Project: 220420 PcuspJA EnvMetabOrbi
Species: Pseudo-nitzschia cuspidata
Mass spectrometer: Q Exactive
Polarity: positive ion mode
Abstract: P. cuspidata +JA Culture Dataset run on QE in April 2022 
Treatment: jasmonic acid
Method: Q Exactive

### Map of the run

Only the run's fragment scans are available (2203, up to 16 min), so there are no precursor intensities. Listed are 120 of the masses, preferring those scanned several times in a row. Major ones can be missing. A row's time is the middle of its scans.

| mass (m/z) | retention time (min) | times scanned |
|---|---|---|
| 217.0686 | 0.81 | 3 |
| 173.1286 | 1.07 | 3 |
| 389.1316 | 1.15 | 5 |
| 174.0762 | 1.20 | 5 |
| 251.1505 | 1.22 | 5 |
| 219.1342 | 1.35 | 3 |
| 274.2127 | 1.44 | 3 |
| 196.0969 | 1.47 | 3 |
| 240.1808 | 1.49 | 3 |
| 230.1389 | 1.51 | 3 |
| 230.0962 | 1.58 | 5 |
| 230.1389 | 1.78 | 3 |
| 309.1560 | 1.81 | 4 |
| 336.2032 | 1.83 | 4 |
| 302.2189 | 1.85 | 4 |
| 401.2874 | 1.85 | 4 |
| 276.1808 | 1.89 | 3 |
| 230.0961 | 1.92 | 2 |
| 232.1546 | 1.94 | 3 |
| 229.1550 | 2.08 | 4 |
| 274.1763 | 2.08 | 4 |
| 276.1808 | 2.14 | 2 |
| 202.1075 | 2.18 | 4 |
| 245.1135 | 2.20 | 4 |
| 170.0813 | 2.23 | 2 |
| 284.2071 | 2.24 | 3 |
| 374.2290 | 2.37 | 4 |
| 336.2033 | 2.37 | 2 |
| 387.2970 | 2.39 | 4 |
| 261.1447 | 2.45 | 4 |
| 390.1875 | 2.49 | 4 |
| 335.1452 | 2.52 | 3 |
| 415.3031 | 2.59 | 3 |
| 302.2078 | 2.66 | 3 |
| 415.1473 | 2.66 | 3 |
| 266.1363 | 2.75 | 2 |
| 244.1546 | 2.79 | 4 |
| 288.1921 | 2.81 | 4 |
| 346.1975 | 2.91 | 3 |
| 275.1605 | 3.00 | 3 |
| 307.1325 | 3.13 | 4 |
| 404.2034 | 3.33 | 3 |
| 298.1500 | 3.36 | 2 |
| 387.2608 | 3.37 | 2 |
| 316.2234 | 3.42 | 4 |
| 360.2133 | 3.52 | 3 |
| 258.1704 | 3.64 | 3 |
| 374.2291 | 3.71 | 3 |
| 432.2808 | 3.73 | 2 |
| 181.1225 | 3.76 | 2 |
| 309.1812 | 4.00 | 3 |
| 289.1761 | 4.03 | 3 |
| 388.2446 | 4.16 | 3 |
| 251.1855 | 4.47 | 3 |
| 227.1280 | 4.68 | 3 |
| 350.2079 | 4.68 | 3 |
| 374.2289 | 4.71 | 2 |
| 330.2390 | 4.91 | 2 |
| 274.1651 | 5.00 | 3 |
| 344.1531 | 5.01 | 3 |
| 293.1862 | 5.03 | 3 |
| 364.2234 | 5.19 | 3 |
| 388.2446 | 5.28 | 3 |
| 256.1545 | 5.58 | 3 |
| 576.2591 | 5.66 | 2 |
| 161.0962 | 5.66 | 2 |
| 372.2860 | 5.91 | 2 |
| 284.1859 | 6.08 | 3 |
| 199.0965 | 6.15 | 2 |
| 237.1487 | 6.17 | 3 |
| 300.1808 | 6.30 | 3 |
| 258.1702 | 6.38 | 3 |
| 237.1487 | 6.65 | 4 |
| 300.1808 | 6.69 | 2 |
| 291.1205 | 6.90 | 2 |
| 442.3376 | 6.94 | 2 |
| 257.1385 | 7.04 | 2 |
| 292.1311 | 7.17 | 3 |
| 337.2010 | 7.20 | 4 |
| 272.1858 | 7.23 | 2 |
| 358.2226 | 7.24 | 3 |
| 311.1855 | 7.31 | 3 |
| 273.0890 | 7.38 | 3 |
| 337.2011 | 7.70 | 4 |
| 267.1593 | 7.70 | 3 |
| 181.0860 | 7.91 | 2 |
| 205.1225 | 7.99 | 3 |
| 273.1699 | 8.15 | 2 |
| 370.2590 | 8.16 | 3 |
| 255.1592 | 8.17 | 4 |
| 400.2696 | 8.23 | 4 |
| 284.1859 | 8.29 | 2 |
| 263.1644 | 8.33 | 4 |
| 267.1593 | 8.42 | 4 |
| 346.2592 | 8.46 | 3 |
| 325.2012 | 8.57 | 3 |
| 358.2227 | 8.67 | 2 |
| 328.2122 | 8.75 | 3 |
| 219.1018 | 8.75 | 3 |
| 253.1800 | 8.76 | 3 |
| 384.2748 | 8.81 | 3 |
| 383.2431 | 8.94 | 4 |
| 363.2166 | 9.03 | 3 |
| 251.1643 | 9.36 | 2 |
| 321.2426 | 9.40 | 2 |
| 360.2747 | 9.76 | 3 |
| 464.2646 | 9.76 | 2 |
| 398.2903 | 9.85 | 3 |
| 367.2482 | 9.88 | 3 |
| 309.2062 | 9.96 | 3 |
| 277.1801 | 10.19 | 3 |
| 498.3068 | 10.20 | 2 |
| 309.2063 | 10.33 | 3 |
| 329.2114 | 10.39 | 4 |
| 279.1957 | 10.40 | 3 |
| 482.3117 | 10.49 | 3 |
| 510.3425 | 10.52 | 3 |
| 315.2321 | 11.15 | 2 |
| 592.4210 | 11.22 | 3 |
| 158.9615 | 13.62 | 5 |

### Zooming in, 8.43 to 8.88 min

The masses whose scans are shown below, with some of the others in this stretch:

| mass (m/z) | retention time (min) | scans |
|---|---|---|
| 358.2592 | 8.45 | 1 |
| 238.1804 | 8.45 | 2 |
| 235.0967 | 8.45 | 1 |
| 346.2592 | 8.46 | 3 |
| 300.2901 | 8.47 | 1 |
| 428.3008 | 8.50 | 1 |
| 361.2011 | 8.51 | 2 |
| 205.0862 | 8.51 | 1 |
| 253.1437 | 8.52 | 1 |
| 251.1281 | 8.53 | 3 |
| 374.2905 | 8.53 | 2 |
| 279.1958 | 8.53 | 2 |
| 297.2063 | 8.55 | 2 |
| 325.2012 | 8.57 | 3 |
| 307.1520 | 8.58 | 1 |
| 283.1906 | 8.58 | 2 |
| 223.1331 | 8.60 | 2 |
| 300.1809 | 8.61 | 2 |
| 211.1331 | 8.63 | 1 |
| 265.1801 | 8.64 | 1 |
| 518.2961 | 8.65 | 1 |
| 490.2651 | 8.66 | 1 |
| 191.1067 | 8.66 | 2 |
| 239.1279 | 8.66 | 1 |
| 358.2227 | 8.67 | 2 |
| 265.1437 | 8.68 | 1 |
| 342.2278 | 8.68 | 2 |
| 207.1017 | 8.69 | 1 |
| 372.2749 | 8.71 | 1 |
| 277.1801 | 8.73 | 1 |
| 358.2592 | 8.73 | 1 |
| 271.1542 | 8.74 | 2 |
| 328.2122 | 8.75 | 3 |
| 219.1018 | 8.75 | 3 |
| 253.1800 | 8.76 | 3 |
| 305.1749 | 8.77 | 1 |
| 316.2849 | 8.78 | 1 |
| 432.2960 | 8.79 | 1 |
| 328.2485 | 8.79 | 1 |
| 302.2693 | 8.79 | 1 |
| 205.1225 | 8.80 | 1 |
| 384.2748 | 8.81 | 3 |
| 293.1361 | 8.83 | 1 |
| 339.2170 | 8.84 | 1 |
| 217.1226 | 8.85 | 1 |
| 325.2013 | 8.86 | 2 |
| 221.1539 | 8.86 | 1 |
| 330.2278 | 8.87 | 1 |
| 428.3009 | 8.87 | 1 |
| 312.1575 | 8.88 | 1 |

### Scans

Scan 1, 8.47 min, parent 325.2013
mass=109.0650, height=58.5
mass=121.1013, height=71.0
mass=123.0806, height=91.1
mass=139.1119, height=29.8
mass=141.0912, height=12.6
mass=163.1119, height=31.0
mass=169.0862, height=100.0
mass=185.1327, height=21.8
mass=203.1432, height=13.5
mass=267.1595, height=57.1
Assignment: The ion is C18H29O5+.
Assigned peaks:
  267.1595 = C15H23O4+
  203.1432 = C14H19O+
  169.0862 = C9H13O3+
  163.1119 = C11H15O+
  141.0912 = C8H13O2+
  139.1119 = C9H15O+
  109.0650 = C7H9O+

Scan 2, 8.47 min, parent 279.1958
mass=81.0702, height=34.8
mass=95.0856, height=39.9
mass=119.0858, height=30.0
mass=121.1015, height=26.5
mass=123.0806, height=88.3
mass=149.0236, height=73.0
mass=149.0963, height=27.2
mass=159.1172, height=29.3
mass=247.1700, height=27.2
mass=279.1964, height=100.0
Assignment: The ion is C17H27O3+.
Assigned peaks:
  279.1964 = C17H27O3+ (precursor)
  247.1700 = C16H23O2+
  159.1172 = C12H15+
  149.0963 = C10H13O+
  119.0858 = C9H11+
  95.0856 = C7H11+
  81.0702 = C6H9+

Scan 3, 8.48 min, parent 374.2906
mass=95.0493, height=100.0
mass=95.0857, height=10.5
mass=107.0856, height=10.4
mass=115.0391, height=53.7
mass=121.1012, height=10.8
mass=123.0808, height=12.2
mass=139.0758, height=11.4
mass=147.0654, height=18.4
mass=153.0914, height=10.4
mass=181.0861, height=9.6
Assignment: Tentative composition C20H40NO5+.
Assigned peaks:
  181.0861 = C10H13O3+
  153.0914 = C9H13O2+
  147.0654 = C6H11O4+
  139.0758 = C8H11O2+
  115.0391 = C5H7O3+
  107.0856 = C8H11+
  95.0857 = C7H11+
  95.0493 = C6H7O+

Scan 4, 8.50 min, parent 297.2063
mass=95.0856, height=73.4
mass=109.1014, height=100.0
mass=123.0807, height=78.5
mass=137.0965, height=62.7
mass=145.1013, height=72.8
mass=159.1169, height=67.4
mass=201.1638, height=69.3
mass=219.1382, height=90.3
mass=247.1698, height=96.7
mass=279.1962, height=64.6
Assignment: Tentative composition C17H29O4+.
Assigned peaks:
  279.1962 = C17H27O3+
  247.1698 = C16H23O2+
  219.1382 = C14H19O2+
  201.1638 = C15H21+
  159.1169 = C12H15+
  145.1013 = C11H13+
  137.0965 = C9H13O+
  109.1014 = C8H13+
  95.0856 = C7H11+

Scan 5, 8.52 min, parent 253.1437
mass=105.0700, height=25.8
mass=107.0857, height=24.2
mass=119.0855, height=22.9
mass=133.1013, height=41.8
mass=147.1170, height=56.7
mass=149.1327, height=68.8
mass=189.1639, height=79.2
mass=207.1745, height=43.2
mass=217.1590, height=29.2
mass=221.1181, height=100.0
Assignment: Likely formula C14H20O4 ([M+H]+, ion C14H21O4+).
Assigned peaks:
  221.1181 = C13H17O3+
  149.1327 = C11H17+
  147.1170 = C11H15+
  119.0855 = C9H11+
  107.0857 = C8H11+
  105.0700 = C8H9+

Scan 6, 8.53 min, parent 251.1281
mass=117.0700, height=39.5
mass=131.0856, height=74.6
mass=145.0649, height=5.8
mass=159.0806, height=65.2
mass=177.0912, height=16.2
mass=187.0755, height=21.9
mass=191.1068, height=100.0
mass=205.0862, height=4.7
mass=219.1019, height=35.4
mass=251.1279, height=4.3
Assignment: The ion is C14H19O4+.
Assigned peaks:
  251.1279 = C14H19O4+ (precursor)
  219.1019 = C13H15O3+
  205.0862 = C12H13O3+
  191.1068 = C12H15O2+
  187.0755 = C12H11O2+
  177.0912 = C11H13O2+
  159.0806 = C11H11O+
  145.0649 = C10H9O+
  131.0856 = C10H11+
  117.0700 = C9H9+

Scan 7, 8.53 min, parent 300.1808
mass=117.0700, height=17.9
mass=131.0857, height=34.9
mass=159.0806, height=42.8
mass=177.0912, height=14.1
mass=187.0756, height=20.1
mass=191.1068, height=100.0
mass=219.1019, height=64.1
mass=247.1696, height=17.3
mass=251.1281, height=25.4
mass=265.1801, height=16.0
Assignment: Likely formula C15H22O5 ([M+NH4]+, ion C15H26NO5+).
Assigned peaks:
  251.1281 = C14H19O4+
  219.1019 = C13H15O3+
  191.1068 = C12H15O2+
  187.0756 = C12H11O2+
  159.0806 = C11H11O+
  131.0857 = C10H11+
  117.0700 = C9H9+

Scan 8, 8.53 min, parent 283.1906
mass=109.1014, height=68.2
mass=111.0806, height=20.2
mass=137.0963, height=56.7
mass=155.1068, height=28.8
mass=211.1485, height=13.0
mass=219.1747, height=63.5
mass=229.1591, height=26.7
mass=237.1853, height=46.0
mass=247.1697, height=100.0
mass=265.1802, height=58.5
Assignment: The ion is C16H27O4+.
Assigned peaks:
  265.1802 = C16H25O3+
  247.1697 = C16H23O2+
  237.1853 = C15H25O2+
  229.1591 = C16H21O+
  219.1747 = C15H23O+
  211.1485 = C16H19+
  155.1068 = C9H15O2+
  137.0963 = C9H13O+
  111.0806 = C7H11O+
  109.1014 = C8H13+

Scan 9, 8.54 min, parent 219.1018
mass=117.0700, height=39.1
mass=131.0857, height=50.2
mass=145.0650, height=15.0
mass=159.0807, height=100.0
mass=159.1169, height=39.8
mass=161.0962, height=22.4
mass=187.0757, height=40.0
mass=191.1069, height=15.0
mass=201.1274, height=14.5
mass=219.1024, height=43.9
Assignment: The ion is C13H15O3+.
Assigned peaks:
  219.1024 = C13H15O3+ (precursor)
  191.1069 = C12H15O2+
  187.0757 = C12H11O2+
  161.0962 = C11H13O+
  159.0807 = C11H11O+
  145.0650 = C10H9O+
  131.0857 = C10H11+
  117.0700 = C9H9+

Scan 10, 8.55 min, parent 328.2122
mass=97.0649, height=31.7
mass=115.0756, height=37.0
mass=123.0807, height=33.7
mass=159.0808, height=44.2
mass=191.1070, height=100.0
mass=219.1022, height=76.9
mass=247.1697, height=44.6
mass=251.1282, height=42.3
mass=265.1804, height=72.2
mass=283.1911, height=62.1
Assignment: Tentative composition C17H30NO5+. Another ion of the same compound would help confirm this.
Assigned peaks:
  283.1911 = C16H27O4+
  265.1804 = C16H25O3+
  251.1282 = C14H19O4+
  247.1697 = C16H23O2+
  159.0808 = C11H11O+
  115.0756 = C6H11O2+
  97.0649 = C6H9O+

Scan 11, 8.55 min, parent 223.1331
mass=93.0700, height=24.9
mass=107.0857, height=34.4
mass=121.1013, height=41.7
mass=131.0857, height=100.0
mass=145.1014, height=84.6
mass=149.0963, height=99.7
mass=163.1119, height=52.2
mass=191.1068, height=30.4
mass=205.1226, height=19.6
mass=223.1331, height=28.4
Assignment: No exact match. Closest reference: Methyl jasmonate, CCC=CCC1C(=O)CCC1CC(=O)OC ([M+H]+ 225.1485), shifted by -2.0157 (-H2). Likely C13H18O3, observed as [M+H]+. Most simply two fewer hydrogens (one more ring or double bond), position undetermined. The formula is firmer than the structure.
Assigned peaks:
  223.1331 = C13H19O3+ (precursor)
  205.1226 = C13H17O2+
  191.1068 = C12H15O2+
  163.1119 = C11H15O+
  149.0963 = C10H13O+
  145.1014 = C11H13+
  131.0857 = C10H11+
  107.0857 = C8H11+
  93.0700 = C7H9+

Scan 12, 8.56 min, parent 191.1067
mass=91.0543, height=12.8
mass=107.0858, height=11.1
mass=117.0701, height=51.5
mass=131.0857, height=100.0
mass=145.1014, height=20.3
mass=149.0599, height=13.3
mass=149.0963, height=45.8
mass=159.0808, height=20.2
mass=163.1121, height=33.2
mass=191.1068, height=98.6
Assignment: The ion is C12H15O2+.
Assigned peaks:
  191.1068 = C12H15O2+ (precursor)
  163.1121 = C11H15O+
  159.0808 = C11H11O+
  149.0963 = C10H13O+
  149.0599 = C9H9O2+
  145.1014 = C11H13+
  131.0857 = C10H11+
  117.0701 = C9H9+
  107.0858 = C8H11+
  91.0543 = C7H7+

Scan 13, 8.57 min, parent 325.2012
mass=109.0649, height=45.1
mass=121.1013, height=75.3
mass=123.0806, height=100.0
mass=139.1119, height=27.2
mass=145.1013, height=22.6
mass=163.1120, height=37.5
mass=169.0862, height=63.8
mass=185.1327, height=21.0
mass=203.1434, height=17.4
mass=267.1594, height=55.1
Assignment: The ion is C18H29O5+.
Assigned peaks:
  267.1594 = C15H23O4+
  203.1434 = C14H19O+
  169.0862 = C9H13O3+
  163.1120 = C11H15O+
  145.1013 = C11H13+
  139.1119 = C9H15O+
  109.0649 = C7H9O+

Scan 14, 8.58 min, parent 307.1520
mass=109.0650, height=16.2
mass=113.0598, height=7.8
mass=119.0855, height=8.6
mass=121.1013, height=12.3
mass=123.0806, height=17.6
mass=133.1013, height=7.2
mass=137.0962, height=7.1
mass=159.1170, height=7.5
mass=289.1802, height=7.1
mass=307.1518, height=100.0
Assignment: Tentative composition C15H24NaO5+. Another ion of the same compound would help confirm this.
Assigned peaks:
  307.1518 = C15H24NaO5+ (precursor)
  159.1170 = C12H15+
  137.0962 = C9H13O+
  119.0855 = C9H11+
  113.0598 = C6H9O2+
  109.0650 = C7H9O+

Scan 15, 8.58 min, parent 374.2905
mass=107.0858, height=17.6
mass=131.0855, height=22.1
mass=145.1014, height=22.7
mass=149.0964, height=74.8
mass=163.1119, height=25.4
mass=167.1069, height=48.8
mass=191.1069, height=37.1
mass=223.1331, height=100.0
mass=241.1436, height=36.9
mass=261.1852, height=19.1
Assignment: Tentative composition C20H40NO5+. This spectrum alone may not be enough to confirm it.
Assigned peaks:
  261.1852 = C17H25O2+
  191.1069 = C12H15O2+
  167.1069 = C10H15O2+
  163.1119 = C11H15O+
  149.0964 = C10H13O+
  145.1014 = C11H13+
  131.0855 = C10H11+
  107.0858 = C8H11+

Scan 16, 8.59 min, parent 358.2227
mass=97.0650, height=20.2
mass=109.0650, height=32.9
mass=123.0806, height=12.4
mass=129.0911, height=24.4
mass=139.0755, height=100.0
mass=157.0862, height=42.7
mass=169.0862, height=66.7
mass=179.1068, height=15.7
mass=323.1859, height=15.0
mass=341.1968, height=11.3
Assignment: Likely formula C18H28O6 ([M+NH4]+, ion C18H32NO6+).
Assigned peaks:
  341.1968 = C18H29O6+
  323.1859 = C18H27O5+
  179.1068 = C11H15O2+
  169.0862 = C9H13O3+
  157.0862 = C8H13O3+
  139.0755 = C8H11O2+
  129.0911 = C7H13O2+
  109.0650 = C7H9O+
  97.0650 = C6H9O+

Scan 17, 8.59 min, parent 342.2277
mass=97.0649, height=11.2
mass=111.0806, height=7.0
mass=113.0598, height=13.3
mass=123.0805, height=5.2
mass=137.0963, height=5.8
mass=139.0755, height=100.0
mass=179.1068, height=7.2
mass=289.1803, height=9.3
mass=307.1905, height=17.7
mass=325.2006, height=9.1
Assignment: The ion is C18H32NO5+.
Assigned peaks:
  325.2006 = C18H29O5+
  307.1905 = C18H27O4+
  289.1803 = C18H25O3+
  179.1068 = C11H15O2+
  139.0755 = C8H11O2+
  137.0963 = C9H13O+
  113.0598 = C6H9O2+
  111.0806 = C7H11O+
  97.0649 = C6H9O+

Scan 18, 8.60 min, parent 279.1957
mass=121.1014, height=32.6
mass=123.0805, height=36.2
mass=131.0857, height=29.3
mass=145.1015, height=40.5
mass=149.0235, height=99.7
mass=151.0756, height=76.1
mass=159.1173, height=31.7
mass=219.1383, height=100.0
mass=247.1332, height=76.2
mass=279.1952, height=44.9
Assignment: The ion is C17H27O3+.
Assigned peaks:
  279.1952 = C17H27O3+ (precursor)
  219.1383 = C14H19O2+
  159.1173 = C12H15+
  151.0756 = C9H11O2+
  145.1015 = C11H13+
  131.0857 = C10H11+

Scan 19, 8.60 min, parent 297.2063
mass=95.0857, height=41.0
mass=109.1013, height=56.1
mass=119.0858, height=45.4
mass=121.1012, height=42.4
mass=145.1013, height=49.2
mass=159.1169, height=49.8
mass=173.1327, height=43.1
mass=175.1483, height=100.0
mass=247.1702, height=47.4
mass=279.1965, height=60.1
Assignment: The ion is C17H29O4+.
Assigned peaks:
  279.1965 = C17H27O3+
  247.1702 = C16H23O2+
  175.1483 = C13H19+
  159.1169 = C12H15+
  145.1013 = C11H13+
  119.0858 = C9H11+
  109.1013 = C8H13+
  95.0857 = C7H11+

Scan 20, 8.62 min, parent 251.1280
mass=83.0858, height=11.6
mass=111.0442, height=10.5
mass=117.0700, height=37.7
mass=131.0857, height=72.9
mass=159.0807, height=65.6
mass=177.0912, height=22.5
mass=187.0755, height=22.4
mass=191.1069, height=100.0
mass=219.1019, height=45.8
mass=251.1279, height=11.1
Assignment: The ion is C14H19O4+.
Assigned peaks:
  251.1279 = C14H19O4+ (precursor)
  219.1019 = C13H15O3+
  191.1069 = C12H15O2+
  187.0755 = C12H11O2+
  177.0912 = C11H13O2+
  159.0807 = C11H11O+
  131.0857 = C10H11+
  117.0700 = C9H9+
  111.0442 = C6H7O2+
  83.0858 = C6H11+

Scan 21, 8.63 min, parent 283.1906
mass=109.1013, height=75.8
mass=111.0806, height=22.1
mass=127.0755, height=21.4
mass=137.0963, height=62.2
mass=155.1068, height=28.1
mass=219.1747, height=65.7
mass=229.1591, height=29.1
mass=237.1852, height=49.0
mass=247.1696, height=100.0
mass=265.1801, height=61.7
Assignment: The ion is C16H27O4+.
Assigned peaks:
  265.1801 = C16H25O3+
  247.1696 = C16H23O2+
  237.1852 = C15H25O2+
  229.1591 = C16H21O+
  219.1747 = C15H23O+
  155.1068 = C9H15O2+
  137.0963 = C9H13O+
  127.0755 = C7H11O2+
  111.0806 = C7H11O+
  109.1013 = C8H13+

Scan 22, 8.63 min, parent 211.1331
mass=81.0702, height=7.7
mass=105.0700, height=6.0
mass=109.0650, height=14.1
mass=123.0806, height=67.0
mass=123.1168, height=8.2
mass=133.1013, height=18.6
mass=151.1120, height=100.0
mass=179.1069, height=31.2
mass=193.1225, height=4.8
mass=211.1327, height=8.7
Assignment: The ion is C12H19O3+.
Assigned peaks:
  211.1327 = C12H19O3+ (precursor)
  193.1225 = C12H17O2+
  179.1069 = C11H15O2+
  151.1120 = C10H15O+
  123.1168 = C9H15+
  109.0650 = C7H9O+
  105.0700 = C8H9+
  81.0702 = C6H9+

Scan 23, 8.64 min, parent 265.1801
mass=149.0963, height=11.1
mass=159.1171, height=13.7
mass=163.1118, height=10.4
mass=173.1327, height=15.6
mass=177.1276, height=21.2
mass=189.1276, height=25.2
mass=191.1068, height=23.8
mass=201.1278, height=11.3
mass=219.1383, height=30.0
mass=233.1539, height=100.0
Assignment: The ion is C16H25O3+.
Assigned peaks:
  233.1539 = C15H21O2+
  219.1383 = C14H19O2+
  201.1278 = C14H17O+
  191.1068 = C12H15O2+
  189.1276 = C13H17O+
  177.1276 = C12H17O+
  173.1327 = C13H17+
  163.1118 = C11H15O+
  159.1171 = C12H15+
  149.0963 = C10H13O+

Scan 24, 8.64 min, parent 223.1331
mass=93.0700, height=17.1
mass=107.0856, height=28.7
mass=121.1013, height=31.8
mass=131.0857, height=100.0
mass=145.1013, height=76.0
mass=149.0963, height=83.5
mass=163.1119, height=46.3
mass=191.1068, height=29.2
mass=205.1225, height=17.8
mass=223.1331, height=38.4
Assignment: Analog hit: Methyl jasmonate | CCC=CCC1C(=O)CCC1CC(=O)OC | [M+H]+ | delta -2.0157 | -H2. Ion C13H19O3+, neutral C13H18O3. Likely change: two fewer hydrogens (one more ring or double bond). The formula is firmer than the structure.
Assigned peaks:
  223.1331 = C13H19O3+ (precursor)
  205.1225 = C13H17O2+
  191.1068 = C12H15O2+
  163.1119 = C11H15O+
  149.0963 = C10H13O+
  145.1013 = C11H13+
  131.0857 = C10H11+
  107.0856 = C8H11+
  93.0700 = C7H9+

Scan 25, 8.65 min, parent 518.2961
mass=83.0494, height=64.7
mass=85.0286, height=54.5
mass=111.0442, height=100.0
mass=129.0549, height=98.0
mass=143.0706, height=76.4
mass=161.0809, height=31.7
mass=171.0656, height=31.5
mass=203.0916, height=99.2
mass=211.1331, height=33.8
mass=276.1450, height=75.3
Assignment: The ion is C25H44NO10+.
Assigned peaks:
  276.1450 = C12H22NO6+
  211.1331 = C12H19O3+
  203.0916 = C9H15O5+
  171.0656 = C8H11O4+
  161.0809 = C7H13O4+
  143.0706 = C7H11O3+
  129.0549 = C6H9O3+
  111.0442 = C6H7O2+
  85.0286 = C4H5O2+
  83.0494 = C5H7O+

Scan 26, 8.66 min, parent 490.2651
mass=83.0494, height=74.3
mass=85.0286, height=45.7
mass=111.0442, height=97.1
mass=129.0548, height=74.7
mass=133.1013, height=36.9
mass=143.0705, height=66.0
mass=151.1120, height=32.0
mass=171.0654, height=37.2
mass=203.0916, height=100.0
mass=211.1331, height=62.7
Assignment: Likely formula C23H36O10 ([M+NH4]+, ion C23H40NO10+).
Assigned peaks:
  211.1331 = C12H19O3+
  203.0916 = C9H15O5+
  171.0654 = C8H11O4+
  151.1120 = C10H15O+
  143.0705 = C7H11O3+
  129.0548 = C6H9O3+
  111.0442 = C6H7O2+
  85.0286 = C4H5O2+
  83.0494 = C5H7O+

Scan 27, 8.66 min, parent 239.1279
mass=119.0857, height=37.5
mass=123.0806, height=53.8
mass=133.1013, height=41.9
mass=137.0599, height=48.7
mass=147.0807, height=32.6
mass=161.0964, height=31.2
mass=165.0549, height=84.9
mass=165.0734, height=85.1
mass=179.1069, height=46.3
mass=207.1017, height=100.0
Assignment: Likely formula C13H18O4 ([M+H]+, ion C13H19O4+).
Assigned peaks:
  207.1017 = C12H15O3+
  179.1069 = C11H15O2+
  165.0549 = C9H9O3+
  161.0964 = C11H13O+
  147.0807 = C10H11O+
  137.0599 = C8H9O2+
  119.0857 = C9H11+

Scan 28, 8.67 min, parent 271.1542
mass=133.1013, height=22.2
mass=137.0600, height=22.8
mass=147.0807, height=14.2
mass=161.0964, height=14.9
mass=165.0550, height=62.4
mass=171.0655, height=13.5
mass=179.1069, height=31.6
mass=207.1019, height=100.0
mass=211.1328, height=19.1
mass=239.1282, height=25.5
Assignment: Likely formula C14H22O5 ([M+H]+, ion C14H23O5+).
Assigned peaks:
  239.1282 = C13H19O4+
  211.1328 = C12H19O3+
  207.1019 = C12H15O3+
  179.1069 = C11H15O2+
  171.0655 = C8H11O4+
  161.0964 = C11H13O+
  147.0807 = C10H11O+
  137.0600 = C8H9O2+

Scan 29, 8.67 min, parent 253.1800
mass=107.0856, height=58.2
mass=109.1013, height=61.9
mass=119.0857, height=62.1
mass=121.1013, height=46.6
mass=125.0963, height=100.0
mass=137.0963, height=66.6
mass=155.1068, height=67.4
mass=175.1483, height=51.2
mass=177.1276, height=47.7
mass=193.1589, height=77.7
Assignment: The ion is C15H25O3+.
Assigned peaks:
  193.1589 = C13H21O+
  177.1276 = C12H17O+
  175.1483 = C13H19+
  155.1068 = C9H15O2+
  137.0963 = C9H13O+
  125.0963 = C8H13O+
  119.0857 = C9H11+
  109.1013 = C8H13+
  107.0856 = C8H11+

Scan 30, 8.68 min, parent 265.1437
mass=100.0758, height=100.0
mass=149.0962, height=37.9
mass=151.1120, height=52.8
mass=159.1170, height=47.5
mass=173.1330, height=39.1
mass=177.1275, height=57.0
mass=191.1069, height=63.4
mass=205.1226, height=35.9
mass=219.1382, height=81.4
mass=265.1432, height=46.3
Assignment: The ion is C15H21O4+.
Assigned peaks:
  265.1432 = C15H21O4+ (precursor)
  219.1382 = C14H19O2+
  205.1226 = C13H17O2+
  191.1069 = C12H15O2+
  177.1275 = C12H17O+
  173.1330 = C13H17+
  159.1170 = C12H15+
  151.1120 = C10H15O+
  149.0962 = C10H13O+

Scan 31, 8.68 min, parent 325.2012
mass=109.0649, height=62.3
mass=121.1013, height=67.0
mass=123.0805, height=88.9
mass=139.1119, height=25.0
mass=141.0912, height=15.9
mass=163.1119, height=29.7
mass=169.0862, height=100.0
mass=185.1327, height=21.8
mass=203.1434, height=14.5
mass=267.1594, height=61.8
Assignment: The ion is C18H29O5+.
Assigned peaks:
  267.1594 = C15H23O4+
  203.1434 = C14H19O+
  169.0862 = C9H13O3+
  163.1119 = C11H15O+
  141.0912 = C8H13O2+
  139.1119 = C9H15O+
  109.0649 = C7H9O+

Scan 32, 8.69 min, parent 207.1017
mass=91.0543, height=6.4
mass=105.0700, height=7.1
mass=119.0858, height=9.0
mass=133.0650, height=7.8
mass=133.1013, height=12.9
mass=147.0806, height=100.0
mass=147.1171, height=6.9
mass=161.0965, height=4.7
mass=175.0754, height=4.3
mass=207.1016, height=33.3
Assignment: The ion is C12H15O3+.
Assigned peaks:
  207.1016 = C12H15O3+ (precursor)
  175.0754 = C11H11O2+
  161.0965 = C11H13O+
  147.0806 = C10H11O+
  133.0650 = C9H9O+
  119.0858 = C9H11+
  105.0700 = C8H9+
  91.0543 = C7H7+

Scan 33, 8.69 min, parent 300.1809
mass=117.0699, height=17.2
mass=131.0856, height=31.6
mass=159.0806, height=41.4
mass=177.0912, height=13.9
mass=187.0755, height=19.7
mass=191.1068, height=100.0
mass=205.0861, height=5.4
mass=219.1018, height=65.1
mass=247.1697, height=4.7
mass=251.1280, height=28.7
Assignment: Likely formula C15H22O5 ([M+NH4]+, ion C15H26NO5+).
Assigned peaks:
  251.1280 = C14H19O4+
  219.1018 = C13H15O3+
  205.0861 = C12H13O3+
  191.1068 = C12H15O2+
  187.0755 = C12H11O2+
  159.0806 = C11H11O+
  131.0856 = C10H11+
  117.0699 = C9H9+

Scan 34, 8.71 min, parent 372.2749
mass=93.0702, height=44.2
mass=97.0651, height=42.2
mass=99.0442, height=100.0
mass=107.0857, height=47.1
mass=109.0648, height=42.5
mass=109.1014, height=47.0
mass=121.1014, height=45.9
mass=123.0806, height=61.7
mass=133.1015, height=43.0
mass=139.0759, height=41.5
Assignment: Tentative composition C20H38NO5+.
Assigned peaks:
  139.0759 = C8H11O2+
  109.1014 = C8H13+
  109.0648 = C7H9O+
  107.0857 = C8H11+
  99.0442 = C5H7O2+
  97.0651 = C6H9O+
  93.0702 = C7H9+

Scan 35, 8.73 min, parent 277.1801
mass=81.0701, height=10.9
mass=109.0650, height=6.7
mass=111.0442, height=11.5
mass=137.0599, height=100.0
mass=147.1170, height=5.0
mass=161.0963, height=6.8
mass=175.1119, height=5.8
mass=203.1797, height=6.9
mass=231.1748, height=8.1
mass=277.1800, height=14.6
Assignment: The ion is C17H25O3+.
Assigned peaks:
  277.1800 = C17H25O3+ (precursor)
  231.1748 = C16H23O+
  203.1797 = C15H23+
  175.1119 = C12H15O+
  161.0963 = C11H13O+
  147.1170 = C11H15+
  137.0599 = C8H9O2+
  111.0442 = C6H7O2+
  109.0650 = C7H9O+
  81.0701 = C6H9+

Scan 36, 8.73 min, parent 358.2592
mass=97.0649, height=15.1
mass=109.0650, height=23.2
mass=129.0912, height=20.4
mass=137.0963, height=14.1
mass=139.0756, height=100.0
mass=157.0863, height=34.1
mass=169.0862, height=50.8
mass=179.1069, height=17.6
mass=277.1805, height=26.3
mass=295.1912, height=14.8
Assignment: Likely formula C19H32O5 ([M+NH4]+, ion C19H36NO5+).
Assigned peaks:
  295.1912 = C17H27O4+
  277.1805 = C17H25O3+
  179.1069 = C11H15O2+
  169.0862 = C9H13O3+
  157.0863 = C8H13O3+
  139.0756 = C8H11O2+
  137.0963 = C9H13O+
  129.0912 = C7H13O2+
  109.0650 = C7H9O+
  97.0649 = C6H9O+

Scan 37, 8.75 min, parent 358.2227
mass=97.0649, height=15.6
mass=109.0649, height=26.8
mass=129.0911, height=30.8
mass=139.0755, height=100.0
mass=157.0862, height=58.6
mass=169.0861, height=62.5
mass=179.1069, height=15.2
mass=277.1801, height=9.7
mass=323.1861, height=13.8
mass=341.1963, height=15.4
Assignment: Likely formula C18H28O6 ([M+NH4]+, ion C18H32NO6+).
Assigned peaks:
  341.1963 = C18H29O6+
  323.1861 = C18H27O5+
  277.1801 = C17H25O3+
  179.1069 = C11H15O2+
  169.0861 = C9H13O3+
  157.0862 = C8H13O3+
  139.0755 = C8H11O2+
  129.0911 = C7H13O2+
  109.0649 = C7H9O+
  97.0649 = C6H9O+

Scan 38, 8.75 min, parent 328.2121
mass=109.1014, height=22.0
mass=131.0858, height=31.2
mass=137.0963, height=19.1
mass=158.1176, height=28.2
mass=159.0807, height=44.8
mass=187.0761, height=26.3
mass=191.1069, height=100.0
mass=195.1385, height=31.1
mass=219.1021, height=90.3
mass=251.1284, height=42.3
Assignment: Tentative composition C17H30NO5+.
Assigned peaks:
  251.1284 = C14H19O4+
  195.1385 = C12H19O2+
  159.0807 = C11H11O+
  158.1176 = C8H16NO2+
  137.0963 = C9H13O+
  131.0858 = C10H11+
  109.1014 = C8H13+

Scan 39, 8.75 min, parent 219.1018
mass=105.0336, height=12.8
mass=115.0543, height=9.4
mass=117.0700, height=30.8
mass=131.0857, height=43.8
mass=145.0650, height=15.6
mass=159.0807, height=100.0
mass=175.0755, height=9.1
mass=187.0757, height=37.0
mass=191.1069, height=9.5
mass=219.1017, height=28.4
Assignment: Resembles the [M+H-2H2O]+ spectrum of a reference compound (COC(=O)C1=CC(O)C23OC1CC2(C)CCC(C(C)C)O3, m/z 261.1485); the precursor differs by -C3H6. That gives C13H15O3+. The link is tentative.
Assigned peaks:
  219.1017 = C13H15O3+ (precursor)
  191.1069 = C12H15O2+
  187.0757 = C12H11O2+
  159.0807 = C11H11O+
  145.0650 = C10H9O+
  131.0857 = C10H11+
  117.0700 = C9H9+
  115.0543 = C9H7+
  105.0336 = C7H5O+

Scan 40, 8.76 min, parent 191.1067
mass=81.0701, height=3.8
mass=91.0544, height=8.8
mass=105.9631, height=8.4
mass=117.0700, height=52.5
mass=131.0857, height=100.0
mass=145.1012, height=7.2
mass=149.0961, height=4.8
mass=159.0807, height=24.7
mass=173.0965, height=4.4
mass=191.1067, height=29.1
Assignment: The ion is C12H15O2+.
Assigned peaks:
  191.1067 = C12H15O2+ (precursor)
  173.0965 = C12H13O+
  159.0807 = C11H11O+
  149.0961 = C10H13O+
  145.1012 = C11H13+
  131.0857 = C10H11+
  117.0700 = C9H9+
  91.0544 = C7H7+

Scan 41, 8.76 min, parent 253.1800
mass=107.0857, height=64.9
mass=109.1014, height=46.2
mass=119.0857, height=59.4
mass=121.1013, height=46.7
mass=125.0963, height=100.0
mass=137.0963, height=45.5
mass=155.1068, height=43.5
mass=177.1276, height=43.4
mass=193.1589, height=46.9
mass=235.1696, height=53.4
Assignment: The ion is C15H25O3+.
Assigned peaks:
  235.1696 = C15H23O2+
  193.1589 = C13H21O+
  177.1276 = C12H17O+
  155.1068 = C9H15O2+
  137.0963 = C9H13O+
  125.0963 = C8H13O+
  119.0857 = C9H11+
  109.1014 = C8H13+
  107.0857 = C8H11+

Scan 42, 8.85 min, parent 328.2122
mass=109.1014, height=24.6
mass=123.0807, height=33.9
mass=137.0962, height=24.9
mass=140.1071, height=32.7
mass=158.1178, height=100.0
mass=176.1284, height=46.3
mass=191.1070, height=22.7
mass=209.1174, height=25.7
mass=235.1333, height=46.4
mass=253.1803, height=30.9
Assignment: Tentative composition C17H30NO5+.
Assigned peaks:
  253.1803 = C15H25O3+
  235.1333 = C14H19O3+
  209.1174 = C12H17O3+
  176.1284 = C8H18NO3+
  158.1178 = C8H16NO2+
  137.0962 = C9H13O+
  109.1014 = C8H13+

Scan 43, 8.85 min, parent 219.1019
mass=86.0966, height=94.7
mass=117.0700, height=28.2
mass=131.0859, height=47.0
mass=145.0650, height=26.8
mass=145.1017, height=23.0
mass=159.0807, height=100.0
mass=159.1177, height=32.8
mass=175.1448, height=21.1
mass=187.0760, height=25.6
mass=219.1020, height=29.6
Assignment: Losses from the precursor: CH4O to 187.0760, C2H4O2 to 159.0807, C2H2O3 to 145.1017. By mass alone: 145.1017 C11H13+, 131.0859 C10H11+, 117.0700 C9H9+, 86.0966 C5H12N+. No confident formula. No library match.

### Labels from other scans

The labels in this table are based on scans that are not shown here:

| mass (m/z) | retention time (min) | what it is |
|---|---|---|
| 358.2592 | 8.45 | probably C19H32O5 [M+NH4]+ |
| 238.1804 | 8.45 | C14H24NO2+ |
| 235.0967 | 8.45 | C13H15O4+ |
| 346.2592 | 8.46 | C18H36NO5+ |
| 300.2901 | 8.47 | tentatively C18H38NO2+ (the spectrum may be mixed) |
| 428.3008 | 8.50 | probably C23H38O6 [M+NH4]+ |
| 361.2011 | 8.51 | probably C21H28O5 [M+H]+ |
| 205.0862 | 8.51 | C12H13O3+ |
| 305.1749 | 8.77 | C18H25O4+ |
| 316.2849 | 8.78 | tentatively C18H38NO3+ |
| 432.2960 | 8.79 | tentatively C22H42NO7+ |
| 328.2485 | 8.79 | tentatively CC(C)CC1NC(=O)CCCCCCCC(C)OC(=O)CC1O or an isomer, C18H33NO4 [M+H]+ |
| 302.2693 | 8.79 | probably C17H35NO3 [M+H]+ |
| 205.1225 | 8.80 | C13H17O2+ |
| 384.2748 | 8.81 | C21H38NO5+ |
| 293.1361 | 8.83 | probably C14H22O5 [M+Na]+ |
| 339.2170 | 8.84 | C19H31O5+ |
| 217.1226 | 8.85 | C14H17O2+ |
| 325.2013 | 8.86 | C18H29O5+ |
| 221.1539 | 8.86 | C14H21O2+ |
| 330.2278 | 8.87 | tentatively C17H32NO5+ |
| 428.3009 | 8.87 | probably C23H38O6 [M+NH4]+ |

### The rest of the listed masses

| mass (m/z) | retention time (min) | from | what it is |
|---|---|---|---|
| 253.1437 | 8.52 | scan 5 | probably C14H20O4 [M+H]+ |
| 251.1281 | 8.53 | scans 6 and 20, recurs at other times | C14H19O4+ (perhaps background, or a peak's tail) |
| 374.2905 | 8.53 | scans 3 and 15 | tentatively C20H40NO5+ |
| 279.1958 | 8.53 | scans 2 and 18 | C17H27O3+ |
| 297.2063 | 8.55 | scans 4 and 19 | tentatively C17H29O4+ |
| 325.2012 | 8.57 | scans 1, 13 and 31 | C18H29O5+ |
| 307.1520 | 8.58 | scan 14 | tentatively C15H24NaO5+ |
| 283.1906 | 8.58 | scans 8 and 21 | C16H27O4+ |
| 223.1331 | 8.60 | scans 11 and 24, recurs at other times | probably C13H18O3 [M+H]+ (perhaps background, or a peak's tail) |
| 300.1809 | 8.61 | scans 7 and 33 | probably C15H22O5 [M+NH4]+ |
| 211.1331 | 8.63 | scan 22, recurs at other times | C12H19O3+ (perhaps background, or a peak's tail) |
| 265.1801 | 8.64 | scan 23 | C16H25O3+ |
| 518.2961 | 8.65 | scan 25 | C25H44NO10+ |
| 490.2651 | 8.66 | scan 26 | probably C23H36O10 [M+NH4]+ |
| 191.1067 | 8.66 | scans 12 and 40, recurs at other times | C12H15O2+ (perhaps background, or a peak's tail) |
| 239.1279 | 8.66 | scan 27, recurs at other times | probably C13H18O4 [M+H]+ (perhaps background, or a peak's tail) |
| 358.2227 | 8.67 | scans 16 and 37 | probably C18H28O6 [M+NH4]+ |
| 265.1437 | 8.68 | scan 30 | C15H21O4+ |
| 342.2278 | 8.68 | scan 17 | C18H32NO5+ |
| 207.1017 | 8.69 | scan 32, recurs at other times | C12H15O3+ (perhaps background, or a peak's tail) |
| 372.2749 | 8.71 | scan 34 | tentatively C20H38NO5+ |
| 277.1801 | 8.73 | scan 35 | C17H25O3+ |
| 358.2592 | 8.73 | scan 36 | probably C19H32O5 [M+NH4]+ |
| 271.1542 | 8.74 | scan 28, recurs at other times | probably C14H22O5 [M+H]+ (perhaps background, or a peak's tail) |
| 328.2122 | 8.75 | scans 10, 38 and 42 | tentatively C17H30NO5+ |
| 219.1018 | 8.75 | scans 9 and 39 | C13H15O3+ |
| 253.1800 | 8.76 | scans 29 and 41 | C15H25O3+ |
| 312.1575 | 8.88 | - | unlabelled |